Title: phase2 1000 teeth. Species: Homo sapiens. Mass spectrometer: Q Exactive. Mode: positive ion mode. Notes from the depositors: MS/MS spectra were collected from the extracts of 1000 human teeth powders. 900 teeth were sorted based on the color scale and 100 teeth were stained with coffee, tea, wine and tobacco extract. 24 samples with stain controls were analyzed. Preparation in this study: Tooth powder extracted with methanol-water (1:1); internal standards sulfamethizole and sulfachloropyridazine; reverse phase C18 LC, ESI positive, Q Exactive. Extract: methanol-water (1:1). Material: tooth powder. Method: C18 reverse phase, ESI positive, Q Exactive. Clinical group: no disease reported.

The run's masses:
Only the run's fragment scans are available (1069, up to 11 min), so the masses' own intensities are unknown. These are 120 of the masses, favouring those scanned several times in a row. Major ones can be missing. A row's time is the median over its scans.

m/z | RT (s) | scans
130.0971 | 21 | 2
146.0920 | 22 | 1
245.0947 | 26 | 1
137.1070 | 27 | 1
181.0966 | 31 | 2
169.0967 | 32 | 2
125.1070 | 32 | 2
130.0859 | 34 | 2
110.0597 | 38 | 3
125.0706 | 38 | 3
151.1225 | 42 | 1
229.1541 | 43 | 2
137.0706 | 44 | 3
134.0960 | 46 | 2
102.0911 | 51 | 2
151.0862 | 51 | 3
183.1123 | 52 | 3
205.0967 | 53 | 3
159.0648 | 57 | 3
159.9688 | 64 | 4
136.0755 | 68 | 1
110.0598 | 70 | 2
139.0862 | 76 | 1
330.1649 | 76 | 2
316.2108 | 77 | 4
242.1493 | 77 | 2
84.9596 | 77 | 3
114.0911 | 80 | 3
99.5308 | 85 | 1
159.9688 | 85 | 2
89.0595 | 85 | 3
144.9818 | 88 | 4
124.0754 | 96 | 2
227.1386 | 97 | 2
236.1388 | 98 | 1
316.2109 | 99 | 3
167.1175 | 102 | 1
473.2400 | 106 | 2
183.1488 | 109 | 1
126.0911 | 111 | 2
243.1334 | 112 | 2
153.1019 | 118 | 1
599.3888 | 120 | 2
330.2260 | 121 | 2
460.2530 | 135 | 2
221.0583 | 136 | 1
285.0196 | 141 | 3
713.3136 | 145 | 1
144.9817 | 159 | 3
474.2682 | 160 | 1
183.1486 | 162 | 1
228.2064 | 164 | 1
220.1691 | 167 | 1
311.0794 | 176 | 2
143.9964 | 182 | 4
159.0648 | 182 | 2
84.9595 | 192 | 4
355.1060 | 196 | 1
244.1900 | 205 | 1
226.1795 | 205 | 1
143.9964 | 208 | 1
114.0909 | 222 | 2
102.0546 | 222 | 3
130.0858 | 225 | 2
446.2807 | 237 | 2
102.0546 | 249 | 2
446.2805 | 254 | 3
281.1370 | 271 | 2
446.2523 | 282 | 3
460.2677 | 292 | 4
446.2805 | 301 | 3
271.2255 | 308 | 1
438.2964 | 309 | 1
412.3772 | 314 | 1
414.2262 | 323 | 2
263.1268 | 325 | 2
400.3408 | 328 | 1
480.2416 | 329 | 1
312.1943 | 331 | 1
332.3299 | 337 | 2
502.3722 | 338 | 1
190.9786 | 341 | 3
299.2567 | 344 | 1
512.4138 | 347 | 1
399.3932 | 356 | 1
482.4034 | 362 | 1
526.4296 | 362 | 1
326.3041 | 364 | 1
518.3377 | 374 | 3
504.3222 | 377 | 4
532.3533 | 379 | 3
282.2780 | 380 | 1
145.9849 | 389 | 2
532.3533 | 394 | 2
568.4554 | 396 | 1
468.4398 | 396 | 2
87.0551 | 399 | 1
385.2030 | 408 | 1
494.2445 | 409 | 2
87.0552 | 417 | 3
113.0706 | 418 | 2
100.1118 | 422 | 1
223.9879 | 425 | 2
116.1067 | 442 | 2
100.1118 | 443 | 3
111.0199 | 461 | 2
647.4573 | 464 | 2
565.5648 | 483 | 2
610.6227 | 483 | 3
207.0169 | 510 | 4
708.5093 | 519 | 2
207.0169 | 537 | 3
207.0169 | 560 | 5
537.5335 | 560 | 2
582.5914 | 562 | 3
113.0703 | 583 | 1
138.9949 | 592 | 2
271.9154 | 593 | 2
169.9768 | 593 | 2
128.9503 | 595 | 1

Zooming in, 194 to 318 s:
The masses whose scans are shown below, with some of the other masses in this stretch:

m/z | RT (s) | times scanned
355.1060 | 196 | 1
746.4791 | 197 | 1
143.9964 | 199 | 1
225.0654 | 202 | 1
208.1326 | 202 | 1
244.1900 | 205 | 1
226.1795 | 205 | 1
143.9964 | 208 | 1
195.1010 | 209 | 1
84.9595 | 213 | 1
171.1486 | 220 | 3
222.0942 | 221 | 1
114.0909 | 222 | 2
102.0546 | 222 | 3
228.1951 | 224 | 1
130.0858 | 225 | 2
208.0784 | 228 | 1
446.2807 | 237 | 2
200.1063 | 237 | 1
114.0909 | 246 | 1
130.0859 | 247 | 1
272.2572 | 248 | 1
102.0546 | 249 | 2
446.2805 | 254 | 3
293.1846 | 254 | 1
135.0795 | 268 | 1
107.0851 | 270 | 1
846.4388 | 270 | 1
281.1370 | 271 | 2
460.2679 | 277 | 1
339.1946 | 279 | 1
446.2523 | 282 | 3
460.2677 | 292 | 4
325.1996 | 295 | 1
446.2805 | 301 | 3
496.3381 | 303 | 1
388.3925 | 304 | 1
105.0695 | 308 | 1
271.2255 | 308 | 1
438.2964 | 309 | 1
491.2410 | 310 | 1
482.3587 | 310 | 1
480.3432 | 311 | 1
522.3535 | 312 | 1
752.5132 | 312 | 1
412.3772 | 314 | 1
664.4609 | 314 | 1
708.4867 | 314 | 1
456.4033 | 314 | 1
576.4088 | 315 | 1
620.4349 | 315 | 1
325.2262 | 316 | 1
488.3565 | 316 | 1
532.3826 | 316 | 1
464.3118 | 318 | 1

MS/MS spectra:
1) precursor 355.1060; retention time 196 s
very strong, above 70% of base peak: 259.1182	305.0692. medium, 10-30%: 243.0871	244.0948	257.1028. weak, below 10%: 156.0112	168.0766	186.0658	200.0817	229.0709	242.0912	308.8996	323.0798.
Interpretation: Ion C14H19N4O5S+, likely [M+H]+ of C14H18N4O5S; structure open. Estimated probability 0.97.
Peak formulas, by exact mass: 323.0798: C13H15N4O4S+ | 305.0692: C13H13N4O3S+ | 259.1182: C13H15N4O2+ | 257.1028: C13H13N4O2+ | 244.0948: C12H12N4O2+• | 243.0871: C12H11N4O2+ | 200.0817: C11H10N3O+

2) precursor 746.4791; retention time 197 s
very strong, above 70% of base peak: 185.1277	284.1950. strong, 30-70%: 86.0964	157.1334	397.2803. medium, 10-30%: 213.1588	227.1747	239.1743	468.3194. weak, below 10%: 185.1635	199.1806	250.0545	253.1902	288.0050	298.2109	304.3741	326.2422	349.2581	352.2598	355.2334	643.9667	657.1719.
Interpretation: Ion C38H64N7O8+, likely [M+H]+ of C38H63N7O8; structure open. Estimated probability 0.97. Class: Polypeptides.
Peak formulas, by exact mass: 397.2803: C20H37N4O4+ | 355.2334: C17H31N4O4+ | 326.2422: C17H32N3O3+ | 284.1950: C12H24N6O2+• | 253.1902: C14H25N2O2+ | 250.0545: C8H12NO8+ | 239.1743: C13H23N2O2+ | 227.1747: C12H23N2O2+ | 213.1588: C11H21N2O2+ | 199.1806: C11H23N2O+ | 185.1277: C9H17N2O2+ | 157.1334: C8H17N2O+ | 86.0964: C5H12N+

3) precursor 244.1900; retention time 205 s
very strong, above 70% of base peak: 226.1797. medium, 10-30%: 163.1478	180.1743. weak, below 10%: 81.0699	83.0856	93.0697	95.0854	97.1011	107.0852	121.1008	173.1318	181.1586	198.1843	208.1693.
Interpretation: Ion C13H26NO3+, likely [M+H]+ of C13H25NO3; structure open. Estimated probability 0.98. Class: Fatty Acyls.
Structure candidates for C13H25NO3 [M+H]+, most likely first: 13-amino-13-oxotridecanoic acid, NC(=O)CCCCCCCCCCCC(=O)O (in silico) 0.21 | none of these 0.79
Peak formulas, by exact mass: 226.1797: C13H24NO2+ | 208.1693: C13H22NO+ | 198.1843: C12H24NO+ | 181.1586: C12H21O+ | 180.1743: C12H22N+ | 173.1318: C13H17+ | 163.1478: C12H19+ | 121.1008: C9H13+ | 107.0852: C8H11+ | 95.0854: C7H11+ | 83.0856: C6H11+ | 81.0699: C6H9+

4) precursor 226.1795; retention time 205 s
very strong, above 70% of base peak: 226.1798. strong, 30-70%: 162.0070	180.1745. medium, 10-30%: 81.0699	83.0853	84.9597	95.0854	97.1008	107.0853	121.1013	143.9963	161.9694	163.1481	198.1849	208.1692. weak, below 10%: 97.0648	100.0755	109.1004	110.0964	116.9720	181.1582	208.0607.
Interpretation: Comes out with scan 3, and the two masses fit one molecule, C13H25NO3, as [M+H]+ there and [M+H-H2O]+ here. That would make the ion C13H24NO2+.
Peak formulas, by exact mass: 226.1798: precursor | 208.1692: C13H22NO+ | 198.1849: C12H24NO+ | 181.1582: C12H21O+ | 180.1745: C12H22N+ | 163.1481: C12H19+ | 121.1013: C9H13+ | 110.0964: C7H12N+ | 109.1004: C8H13+ | 107.0853: C8H11+ | 100.0755: C5H10NO+ | 97.1008: C7H13+ | 97.0648: C6H9O+ | 95.0854: C7H11+ | 83.0853: C6H11+ | 81.0699: C6H9+

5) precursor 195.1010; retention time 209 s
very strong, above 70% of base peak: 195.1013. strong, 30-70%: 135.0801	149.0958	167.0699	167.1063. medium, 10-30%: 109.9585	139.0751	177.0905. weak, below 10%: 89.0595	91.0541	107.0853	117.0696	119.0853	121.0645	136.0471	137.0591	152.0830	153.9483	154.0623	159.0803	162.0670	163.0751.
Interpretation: Ion C11H15O3+, likely [M+H]+ of C11H14O3; structure open. Estimated probability 0.85.
Peak formulas, by exact mass: 195.1013: precursor | 177.0905: C11H13O2+ | 167.1063: C10H15O2+ | 167.0699: C9H11O3+ | 163.0751: C10H11O2+ | 159.0803: C11H11O+ | 152.0830: C9H12O2+• | 149.0958: C10H13O+ | 139.0751: C8H11O2+ | 137.0591: C8H9O2+ | 135.0801: C9H11O+ | 121.0645: C8H9O+ | 119.0853: C9H11+ | 117.0696: C9H9+ | 107.0853: C8H11+ | 91.0541: C7H7+

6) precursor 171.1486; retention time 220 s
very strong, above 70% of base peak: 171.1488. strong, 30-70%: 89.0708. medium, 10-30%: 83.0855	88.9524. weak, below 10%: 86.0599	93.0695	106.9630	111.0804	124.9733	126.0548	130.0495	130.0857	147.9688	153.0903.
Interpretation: Ion C9H19N2O+, likely [M+H]+ of C9H18N2O; structure open. Estimated probability 0.92.
Structure candidates for C9H18N2O [M+H]+, most likely first: 2-amino-N-cyclohexylpropanamide, CC(N)C(=O)NC1CCCCC1 0.14 | 1-Cyclohexyl-3-ethylurea, CCNC(=O)NC1CCCCC1 0.06 | none of these 0.80
Peak formulas, by exact mass: 171.1488: precursor | 111.0804: C7H11O+ | 89.0708: C3H9N2O+ | 83.0855: C6H11+

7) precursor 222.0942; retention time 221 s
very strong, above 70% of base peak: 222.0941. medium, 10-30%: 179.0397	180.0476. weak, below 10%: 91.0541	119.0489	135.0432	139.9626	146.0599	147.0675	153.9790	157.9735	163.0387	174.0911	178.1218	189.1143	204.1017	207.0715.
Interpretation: Ion C12H16NOS+, likely [M+H]+ of C12H15NOS; structure open. Estimated probability 0.97.
Peak formulas, by exact mass: 222.0941: precursor | 189.1143: C12H15NO+• | 180.0476: C9H10NOS+ | 179.0397: C9H9NOS+• | 178.1218: C11H16NO+ | 174.0911: C11H12NO+ | 147.0675: C9H9NO+• | 146.0599: C9H8NO+ | 119.0489: C8H7O+ | 91.0541: C7H7+

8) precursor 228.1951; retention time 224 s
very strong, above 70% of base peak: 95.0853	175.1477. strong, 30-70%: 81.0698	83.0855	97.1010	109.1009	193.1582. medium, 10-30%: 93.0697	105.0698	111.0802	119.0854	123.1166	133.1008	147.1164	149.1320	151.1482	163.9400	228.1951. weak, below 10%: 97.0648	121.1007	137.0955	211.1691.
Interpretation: The ion is C13H26NO2+. Estimated probability 1.00. Class: Fatty Acyls.
Peak formulas, by exact mass: 228.1951: precursor | 211.1691: C13H23O2+ | 193.1582: C13H21O+ | 175.1477: C13H19+ | 151.1482: C11H19+ | 149.1320: C11H17+ | 147.1164: C11H15+ | 133.1008: C10H13+ | 123.1166: C9H15+ | 121.1007: C9H13+ | 119.0854: C9H11+ | 111.0802: C7H11O+ | 109.1009: C8H13+ | 105.0698: C8H9+ | 97.1010: C7H13+ | 97.0648: C6H9O+ | 95.0853: C7H11+ | 93.0697: C7H9+ | 83.0855: C6H11+ | 81.0698: C6H9+

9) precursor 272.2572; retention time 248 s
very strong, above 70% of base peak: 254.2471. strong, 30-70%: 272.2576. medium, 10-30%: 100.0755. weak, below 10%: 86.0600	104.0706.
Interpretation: Ion C16H34NO2+, likely [M+H]+ of C16H33NO2; structure open. Estimated probability 0.80.
Structure candidates for C16H33NO2 [M+H]+, most likely first: CCCCCCCCCCCCN1CCOC(O)C1 (in silico) 0.11 | none of these 0.89
Peak formulas, by exact mass: 272.2576: precursor | 254.2471: C16H32NO+ | 104.0706: C4H10NO2+ | 100.0755: C5H10NO+ | 86.0600: C4H8NO+

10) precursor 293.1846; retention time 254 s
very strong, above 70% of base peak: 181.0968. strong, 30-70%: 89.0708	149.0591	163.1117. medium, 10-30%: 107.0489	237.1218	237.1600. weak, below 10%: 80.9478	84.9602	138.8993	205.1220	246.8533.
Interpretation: Ion C16H25N2O3+, likely [M+H]+ of C16H24N2O3; structure open. Estimated probability 0.94. Class: Benzene and substituted derivatives.
Structure candidates for C16H24N2O3 [M+H]+, most likely first: CCC(=O)NNC(=O)CCc1ccc(O)c(C(C)(C)C)c1 (in silico) 0.19 | none of these 0.81
Peak formulas, by exact mass: 237.1600: C13H21N2O2+ | 237.1218: C12H17N2O3+ | 205.1220: C13H17O2+ | 181.0968: C9H13N2O2+ | 163.1117: C11H15O+ | 149.0591: C9H9O2+ | 107.0489: C7H7O+ | 89.0708: C3H9N2O+

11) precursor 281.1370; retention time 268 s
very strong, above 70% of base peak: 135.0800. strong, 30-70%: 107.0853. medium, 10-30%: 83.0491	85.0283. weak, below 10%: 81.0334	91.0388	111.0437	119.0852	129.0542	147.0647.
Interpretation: The ion is C15H21O5+. Estimated probability 0.99.
Structure candidates for C15H22O6 [M+H-H2O]+, most likely first: Cc1ccc(C2OC(CO)C(O)C(C(O)CO)O2)cc1C 0.09 | Cc1ccc(C2OCC(O)C(C(O)C(O)CO)O2)c(C)c1 0.05 | none of these 0.86
Peak formulas, by exact mass: 147.0647: C6H11O4+ | 135.0800: C9H11O+ | 129.0542: C6H9O3+ | 119.0852: C9H11+ | 111.0437: C6H7O2+ | 107.0853: C8H11+ | 91.0388: C3H7O3+ | 85.0283: C4H5O2+ | 83.0491: C5H7O+ | 81.0334: C5H5O+

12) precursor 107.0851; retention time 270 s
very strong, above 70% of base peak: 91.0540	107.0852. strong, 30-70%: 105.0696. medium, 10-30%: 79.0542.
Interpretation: The ion is C8H11+. Estimated probability 1.00.
Structure candidates for C8H12O [M+H-H2O]+, most likely first: 2,5-dimethylcyclohexa-2,4-dien-1-ol, CC1=CC=C(C)C(O)C1 0.07 | 1,5-dimethylcyclohexa-2,4-dien-1-ol, CC1=CC=CC(C)(O)C1 0.06 | 1,4-dimethylcyclohexa-2,4-dien-1-ol, CC1=CCC(C)(O)C=C1 0.05 | none of these 0.82
Peak formulas, by exact mass: 107.0852: precursor | 91.0540: C7H7+ | 79.0542: C6H7+

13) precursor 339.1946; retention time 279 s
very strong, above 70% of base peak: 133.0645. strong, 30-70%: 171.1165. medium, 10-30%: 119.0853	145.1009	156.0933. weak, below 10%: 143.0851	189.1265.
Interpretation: The ion is C22H27O3+. Estimated probability 1.00.
Peak formulas, by exact mass: 189.1265: C13H17O+ | 171.1165: C13H15+ | 156.0933: C12H12+• | 145.1009: C11H13+ | 143.0851: C11H11+ | 133.0645: C9H9O+ | 119.0853: C9H11+

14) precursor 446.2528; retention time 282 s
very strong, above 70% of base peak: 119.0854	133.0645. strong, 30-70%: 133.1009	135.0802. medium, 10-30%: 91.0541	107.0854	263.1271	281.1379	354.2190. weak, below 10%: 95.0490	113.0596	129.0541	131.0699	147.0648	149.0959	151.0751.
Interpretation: Ion C25H36NO6+, likely [M+NH4]+ of C25H32O6; structure open. Estimated probability 0.96.
Structure candidates for C25H32O6 [M+NH4]+, most likely first: Cc1ccc(C2OC3COC(c4ccc(C(C)C)cc4)OC3C(C(O)CO)O2)cc1C 0.19 | Cc1ccc(C2OCC3OC(c4ccc(C(C)C)cc4)OC(C(O)CO)C3O2)cc1C 0.10 | Cc1ccc(C2OC(C(O)CO)C3OC(c4ccc(C)c(C)c4)OC(C)C3O2)cc1C 0.05 | none of these 0.66
Peak formulas, by exact mass: 354.2190: C23H30O3+• | 281.1379: C15H21O5+ | 263.1271: C15H19O4+ | 151.0751: C9H11O2+ | 149.0959: C10H13O+ | 135.0802: C9H11O+ | 133.1009: C10H13+ | 133.0645: C9H9O+ | 131.0699: C6H11O3+ | 119.0854: C9H11+ | 113.0596: C6H9O2+ | 107.0854: C8H11+ | 91.0541: C7H7+

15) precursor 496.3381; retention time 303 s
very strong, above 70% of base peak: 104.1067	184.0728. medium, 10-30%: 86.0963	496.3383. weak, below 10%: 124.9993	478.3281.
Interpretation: [M+H]+ of LPC 16:0, C24H50NO7P (rule-based lipid annotation).
Peak formulas, by exact mass: 496.3383: precursor | 478.3281: C24H49NO6P+ | 184.0728: C5H15NO4P+ | 124.9993: C2H6O4P+ | 104.1067: C5H14NO+ | 86.0963: C5H12N+

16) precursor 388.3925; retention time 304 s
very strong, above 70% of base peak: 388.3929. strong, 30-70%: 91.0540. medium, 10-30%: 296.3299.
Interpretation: The ion is C27H50N+. Estimated probability 1.00. Class: Benzene and substituted derivatives.
Peak formulas, by exact mass: 388.3929: precursor | 296.3299: C20H42N+ | 91.0540: C7H7+

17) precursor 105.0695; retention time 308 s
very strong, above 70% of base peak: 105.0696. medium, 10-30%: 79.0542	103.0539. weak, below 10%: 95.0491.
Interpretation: The ion is C8H9+. Estimated probability 1.00.
Peak formulas, by exact mass: 105.0696: precursor | 79.0542: C6H7+

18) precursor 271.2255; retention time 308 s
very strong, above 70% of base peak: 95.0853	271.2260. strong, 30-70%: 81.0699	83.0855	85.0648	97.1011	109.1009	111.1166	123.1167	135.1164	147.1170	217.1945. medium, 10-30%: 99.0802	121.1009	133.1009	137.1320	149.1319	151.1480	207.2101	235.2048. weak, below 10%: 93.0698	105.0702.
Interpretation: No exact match. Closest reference: 12-Hydroxy lauric acid, O=C(O)CCCCCCCCCCCO ([M+H]+ 217.1798), shifted by +54.0470 (+C4H6). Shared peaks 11, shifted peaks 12. Likely C16H30O3, observed as [M+H]+. The link is tentative.
Peak formulas, by exact mass: 271.2260: precursor | 235.2048: C16H27O+ | 217.1945: C16H25+ | 151.1480: C11H19+ | 149.1319: C11H17+ | 147.1170: C11H15+ | 137.1320: C10H17+ | 135.1164: C10H15+ | 133.1009: C10H13+ | 123.1167: C9H15+ | 121.1009: C9H13+ | 111.1166: C8H15+ | 109.1009: C8H13+ | 99.0802: C6H11O+ | 97.1011: C7H13+ | 95.0853: C7H11+ | 93.0698: C7H9+ | 85.0648: C5H9O+ | 83.0855: C6H11+ | 81.0699: C6H9+

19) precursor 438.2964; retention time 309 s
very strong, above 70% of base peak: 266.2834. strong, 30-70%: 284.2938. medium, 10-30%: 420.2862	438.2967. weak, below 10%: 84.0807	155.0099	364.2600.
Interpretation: LPE O-16:1, C21H44NO6P, [M+H]+ (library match). Double-bond position and branching are not determined.
Peak formulas, by exact mass: 438.2967: precursor | 420.2862: C21H43NO5P+ | 364.2600: C18H39NO4P+ | 284.2938: C18H38NO+ | 266.2834: C18H36N+ | 155.0099: C3H8O5P+ | 84.0807: C5H10N+

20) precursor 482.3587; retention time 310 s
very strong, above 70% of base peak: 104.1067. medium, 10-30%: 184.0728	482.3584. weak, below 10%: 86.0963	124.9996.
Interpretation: Probably LPC O-16:0, C24H52NO6P, as [M+H]+. Estimated probability 0.84.
Peak formulas, by exact mass: 482.3584: precursor | 184.0728: C5H15NO4P+ | 124.9996: C2H6O4P+ | 104.1067: C5H14NO+ | 86.0963: C5H12N+

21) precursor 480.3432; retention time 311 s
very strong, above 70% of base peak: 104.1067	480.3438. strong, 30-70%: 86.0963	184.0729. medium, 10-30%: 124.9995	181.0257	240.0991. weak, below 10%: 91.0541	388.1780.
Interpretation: Ion C24H51NO6P+, likely [M+H]+ of C24H50NO6P; structure open. Estimated probability 0.97. Class: Glycerophospholipids.
Peak formulas, by exact mass: 480.3438: precursor | 240.0991: C8H19NO5P+ | 184.0729: C5H15NO4P+ | 181.0257: C5H10O5P+ | 124.9995: C2H6O4P+ | 104.1067: C5H14NO+ | 91.0541: C7H7+ | 86.0963: C5H12N+

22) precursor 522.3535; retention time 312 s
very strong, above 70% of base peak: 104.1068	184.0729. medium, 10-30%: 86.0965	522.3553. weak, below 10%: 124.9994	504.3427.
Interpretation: Level 3: LPC 18:1 | C26H52NO7P | [M+H]+.
Peak formulas, by exact mass: 522.3553: precursor | 504.3427: C26H51NO6P+ | 184.0729: C5H15NO4P+ | 124.9994: C2H6O4P+ | 104.1068: C5H14NO+ | 86.0965: C5H12N+

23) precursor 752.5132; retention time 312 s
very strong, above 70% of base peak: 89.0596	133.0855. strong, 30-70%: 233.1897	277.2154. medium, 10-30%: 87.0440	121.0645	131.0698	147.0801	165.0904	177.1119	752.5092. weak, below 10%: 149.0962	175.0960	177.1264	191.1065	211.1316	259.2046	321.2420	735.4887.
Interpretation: [M+NH4]+ of C38H70O13; best candidate, uncertain: CC(C)(C)CC(C)(C)c1ccc(OCCOCCOCCOCCOCCOCCOCCOCCOCCOCCOCCOCCO)cc1. Estimated probability 0.59. Class: Benzene and substituted derivatives.
Structure candidates for C38H70O13 [M+NH4]+, most likely first: CC(C)(C)CC(C)(C)c1ccc(OCCOCCOCCOCCOCCOCCOCCOCCOCCOCCOCCOCCO)cc1 0.59 | CCCCCCCCc1ccc(OCCOCCOCCOCCOCCOCCOCCOCCOCCOCCOCCOCCO)cc1 0.08 | none of these 0.33
Peak formulas, by exact mass: 752.5092: precursor | 735.4887: C38H71O13+ | 321.2420: C20H33O3+ | 277.2154: C18H29O2+ | 259.2046: C18H27O+ | 233.1897: C16H25O+ | 191.1065: C12H15O2+ | 177.1119: C8H17O4+ | 175.0960: C8H15O4+ | 165.0904: C10H13O2+ | 149.0962: C10H13O+ | 147.0801: C10H11O+ | 133.0855: C6H13O3+ | 131.0698: C6H11O3+ | 121.0645: C8H9O+ | 89.0596: C4H9O2+ | 87.0440: C4H7O2+

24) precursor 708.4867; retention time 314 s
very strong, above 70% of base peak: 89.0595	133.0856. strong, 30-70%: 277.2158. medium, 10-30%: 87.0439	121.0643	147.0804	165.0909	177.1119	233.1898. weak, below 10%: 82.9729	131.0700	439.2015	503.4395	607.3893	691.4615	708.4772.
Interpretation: [M+NH4]+ of C36H66O12; best candidate, uncertain: Octoxynol-11, CC(C)(C)CC(C)(C)c1ccc(OCCOCCOCCOCCOCCOCCOCCOCCOCCOCCOCCO)cc1. Estimated probability 0.56.
Structure candidates for C36H66O12 [M+NH4]+, most likely first: Octoxynol-11, CC(C)(C)CC(C)(C)c1ccc(OCCOCCOCCOCCOCCOCCOCCOCCOCCOCCOCCO)cc1 0.56 | CCCCCCCCc1ccc(OCCOCCOCCOCCOCCOCCOCCOCCOCCOCCOCCO)cc1 0.08 | none of these 0.36
Peak formulas, by exact mass: 691.4615: C36H67O12+ | 277.2158: C18H29O2+ | 233.1898: C16H25O+ | 177.1119: C8H17O4+ | 165.0909: C10H13O2+ | 147.0804: C10H11O+ | 133.0856: C6H13O3+ | 131.0700: C6H11O3+ | 121.0643: C8H9O+ | 89.0595: C4H9O2+ | 87.0439: C4H7O2+

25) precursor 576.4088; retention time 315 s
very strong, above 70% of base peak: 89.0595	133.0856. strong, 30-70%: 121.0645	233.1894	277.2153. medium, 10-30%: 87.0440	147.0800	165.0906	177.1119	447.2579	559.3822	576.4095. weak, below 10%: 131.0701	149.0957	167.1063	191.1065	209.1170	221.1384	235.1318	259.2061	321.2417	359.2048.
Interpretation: [M+NH4]+ of C30H54O9; best candidate, uncertain: Anapoe-X-114, CC(C)(C)CC(C)(C)c1ccc(OCCOCCOCCOCCOCCOCCOCCOCCO)cc1. Estimated probability 0.53.
Structure candidates for C30H54O9 [M+NH4]+, most likely first: Anapoe-X-114, CC(C)(C)CC(C)(C)c1ccc(OCCOCCOCCOCCOCCOCCOCCOCCO)cc1 0.53 | CCCCCCCCc1ccc(OCCOCCOCCOCCOCCOCCOCCOCCO)cc1 0.11 | none of these 0.36
Peak formulas, by exact mass: 576.4095: precursor | 559.3822: C30H55O9+ | 447.2579: C22H39O9+ | 277.2153: C18H29O2+ | 233.1894: C16H25O+ | 221.1384: C10H21O5+ | 209.1170: C12H17O3+ | 177.1119: C8H17O4+ | 165.0906: C10H13O2+ | 149.0957: C10H13O+ | 147.0800: C10H11O+ | 133.0856: C6H13O3+ | 131.0701: C6H11O3+ | 121.0645: C8H9O+ | 89.0595: C4H9O2+ | 87.0440: C4H7O2+

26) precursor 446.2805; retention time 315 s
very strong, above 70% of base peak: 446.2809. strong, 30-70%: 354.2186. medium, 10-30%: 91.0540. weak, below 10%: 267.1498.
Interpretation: [M]+ of C27H41ClNO2; best candidate, uncertain: Strepthonium A, CC(C)(C)CC(C)(C)c1ccc(OCCOCC[N+](C)(C)Cc2ccccc2)c(Cl)c1. Estimated probability 0.65. Class: Benzene and substituted derivatives.
Structure candidates for C27H41ClNO2 [M]+, most likely first: Strepthonium A, CC(C)(C)CC(C)(C)c1ccc(OCCOCC[N+](C)(C)Cc2ccccc2)c(Cl)c1 0.65 | none of these 0.35
Peak formulas, by exact mass: 446.2809: precursor | 354.2186: C20H33ClNO2+ | 267.1498: C16H24ClO+ | 91.0540: C7H7+

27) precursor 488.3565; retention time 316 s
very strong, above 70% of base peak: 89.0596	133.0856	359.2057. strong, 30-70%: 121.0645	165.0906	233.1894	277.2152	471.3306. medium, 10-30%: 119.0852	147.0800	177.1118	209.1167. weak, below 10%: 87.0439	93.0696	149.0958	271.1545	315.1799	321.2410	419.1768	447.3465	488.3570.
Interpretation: [M+NH4]+ of C26H46O7, probably CC(C)(C)CC(C)(C)c1ccc(OCCOCCOCCOCCOCCOCCO)cc1. Estimated probability 0.78.
Structure candidates for C26H46O7 [M+NH4]+, most likely first: CC(C)(C)CC(C)(C)c1ccc(OCCOCCOCCOCCOCCOCCO)cc1 0.78 | none of these 0.22
Peak formulas, by exact mass: 488.3570: precursor | 471.3306: C26H47O7+ | 359.2057: C18H31O7+ | 315.1799: C16H27O6+ | 233.1894: C16H25O+ | 209.1167: C12H17O3+ | 165.0906: C10H13O2+ | 147.0800: C10H11O+ | 121.0645: C8H9O+ | 119.0852: C9H11+ | 93.0696: C7H9+ | 87.0439: C4H7O2+

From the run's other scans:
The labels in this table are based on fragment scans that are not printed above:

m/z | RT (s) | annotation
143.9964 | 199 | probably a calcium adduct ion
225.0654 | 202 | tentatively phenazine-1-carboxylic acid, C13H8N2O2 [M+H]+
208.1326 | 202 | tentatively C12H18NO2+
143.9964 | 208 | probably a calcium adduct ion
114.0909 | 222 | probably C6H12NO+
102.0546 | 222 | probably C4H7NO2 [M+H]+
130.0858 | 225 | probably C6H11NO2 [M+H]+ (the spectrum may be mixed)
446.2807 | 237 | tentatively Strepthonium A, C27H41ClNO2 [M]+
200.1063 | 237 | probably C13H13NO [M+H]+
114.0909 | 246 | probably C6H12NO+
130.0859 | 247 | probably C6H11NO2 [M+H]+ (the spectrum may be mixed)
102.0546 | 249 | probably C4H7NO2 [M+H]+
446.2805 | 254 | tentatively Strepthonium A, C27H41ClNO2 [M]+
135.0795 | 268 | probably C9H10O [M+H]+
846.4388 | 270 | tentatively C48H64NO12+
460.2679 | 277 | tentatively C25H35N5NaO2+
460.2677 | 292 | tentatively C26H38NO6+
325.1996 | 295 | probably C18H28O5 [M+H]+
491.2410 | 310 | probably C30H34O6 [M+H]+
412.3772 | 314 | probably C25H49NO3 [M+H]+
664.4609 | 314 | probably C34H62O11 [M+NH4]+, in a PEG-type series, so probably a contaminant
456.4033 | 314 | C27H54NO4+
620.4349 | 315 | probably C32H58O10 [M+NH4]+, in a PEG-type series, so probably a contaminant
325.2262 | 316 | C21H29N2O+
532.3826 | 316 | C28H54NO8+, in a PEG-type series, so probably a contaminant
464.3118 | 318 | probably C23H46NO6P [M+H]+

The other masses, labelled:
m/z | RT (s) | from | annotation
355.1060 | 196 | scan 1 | probably C14H18N4O5S [M+H]+
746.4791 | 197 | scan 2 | probably C38H63N7O8 [M+H]+
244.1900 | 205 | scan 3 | probably C13H25NO3 [M+H]+
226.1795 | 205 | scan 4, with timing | probably [M+H-H2O]+ of the molecule that gives 244.1900 (C13H25NO3)
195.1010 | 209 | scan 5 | probably C11H14O3 [M+H]+
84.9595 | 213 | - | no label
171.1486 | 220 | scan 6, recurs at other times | probably C9H18N2O [M+H]+ (perhaps background, or a peak's tail)
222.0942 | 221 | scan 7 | probably C12H15NOS [M+H]+
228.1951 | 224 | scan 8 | C13H26NO2+
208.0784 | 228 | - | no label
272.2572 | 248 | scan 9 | probably C16H33NO2 [M+H]+
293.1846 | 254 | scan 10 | probably C16H24N2O3 [M+H]+
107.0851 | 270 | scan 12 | C8H11+
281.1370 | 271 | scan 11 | C15H21O5+
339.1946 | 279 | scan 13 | C22H27O3+
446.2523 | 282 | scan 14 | probably C25H32O6 [M+NH4]+
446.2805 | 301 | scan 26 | tentatively Strepthonium A, C27H41ClNO2 [M]+
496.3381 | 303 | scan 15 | LPC 16:0, C24H50NO7P [M+H]+
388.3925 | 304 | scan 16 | C27H50N+
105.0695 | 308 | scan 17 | C8H9+
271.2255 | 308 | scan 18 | probably C16H30O3 [M+H]+
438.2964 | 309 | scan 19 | putatively LPE O-16:1, C21H44NO6P [M+H]+
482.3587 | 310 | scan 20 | likely LPC O-16:0, C24H52NO6P [M+H]+
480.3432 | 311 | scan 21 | probably C24H50NO6P [M+H]+
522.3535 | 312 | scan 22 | LPC 18:1, C26H52NO7P [M+H]+
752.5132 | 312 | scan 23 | tentatively CC(C)(C)CC(C)(C)c1ccc(OCCOCCOCCOCCOCCOCCOCCOCCOCCOCCOCCOCCO)cc1, C38H70O13 [M+NH4]+, usually a lab contaminant
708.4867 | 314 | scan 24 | tentatively Octoxynol-11, C36H66O12 [M+NH4]+, usually a lab contaminant
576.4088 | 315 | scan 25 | tentatively Anapoe-X-114, C30H54O9 [M+NH4]+, usually a lab contaminant
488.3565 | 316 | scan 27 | likely CC(C)(C)CC(C)(C)c1ccc(OCCOCCOCCOCCOCCOCCO)cc1, C26H46O7 [M+NH4]+, usually a lab contaminant

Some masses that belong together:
- At 205 s, 2 masses probably come from one molecule, C13H25NO3: 244.1900 [M+H]+ and 226.1795 [M+H-H2O]+.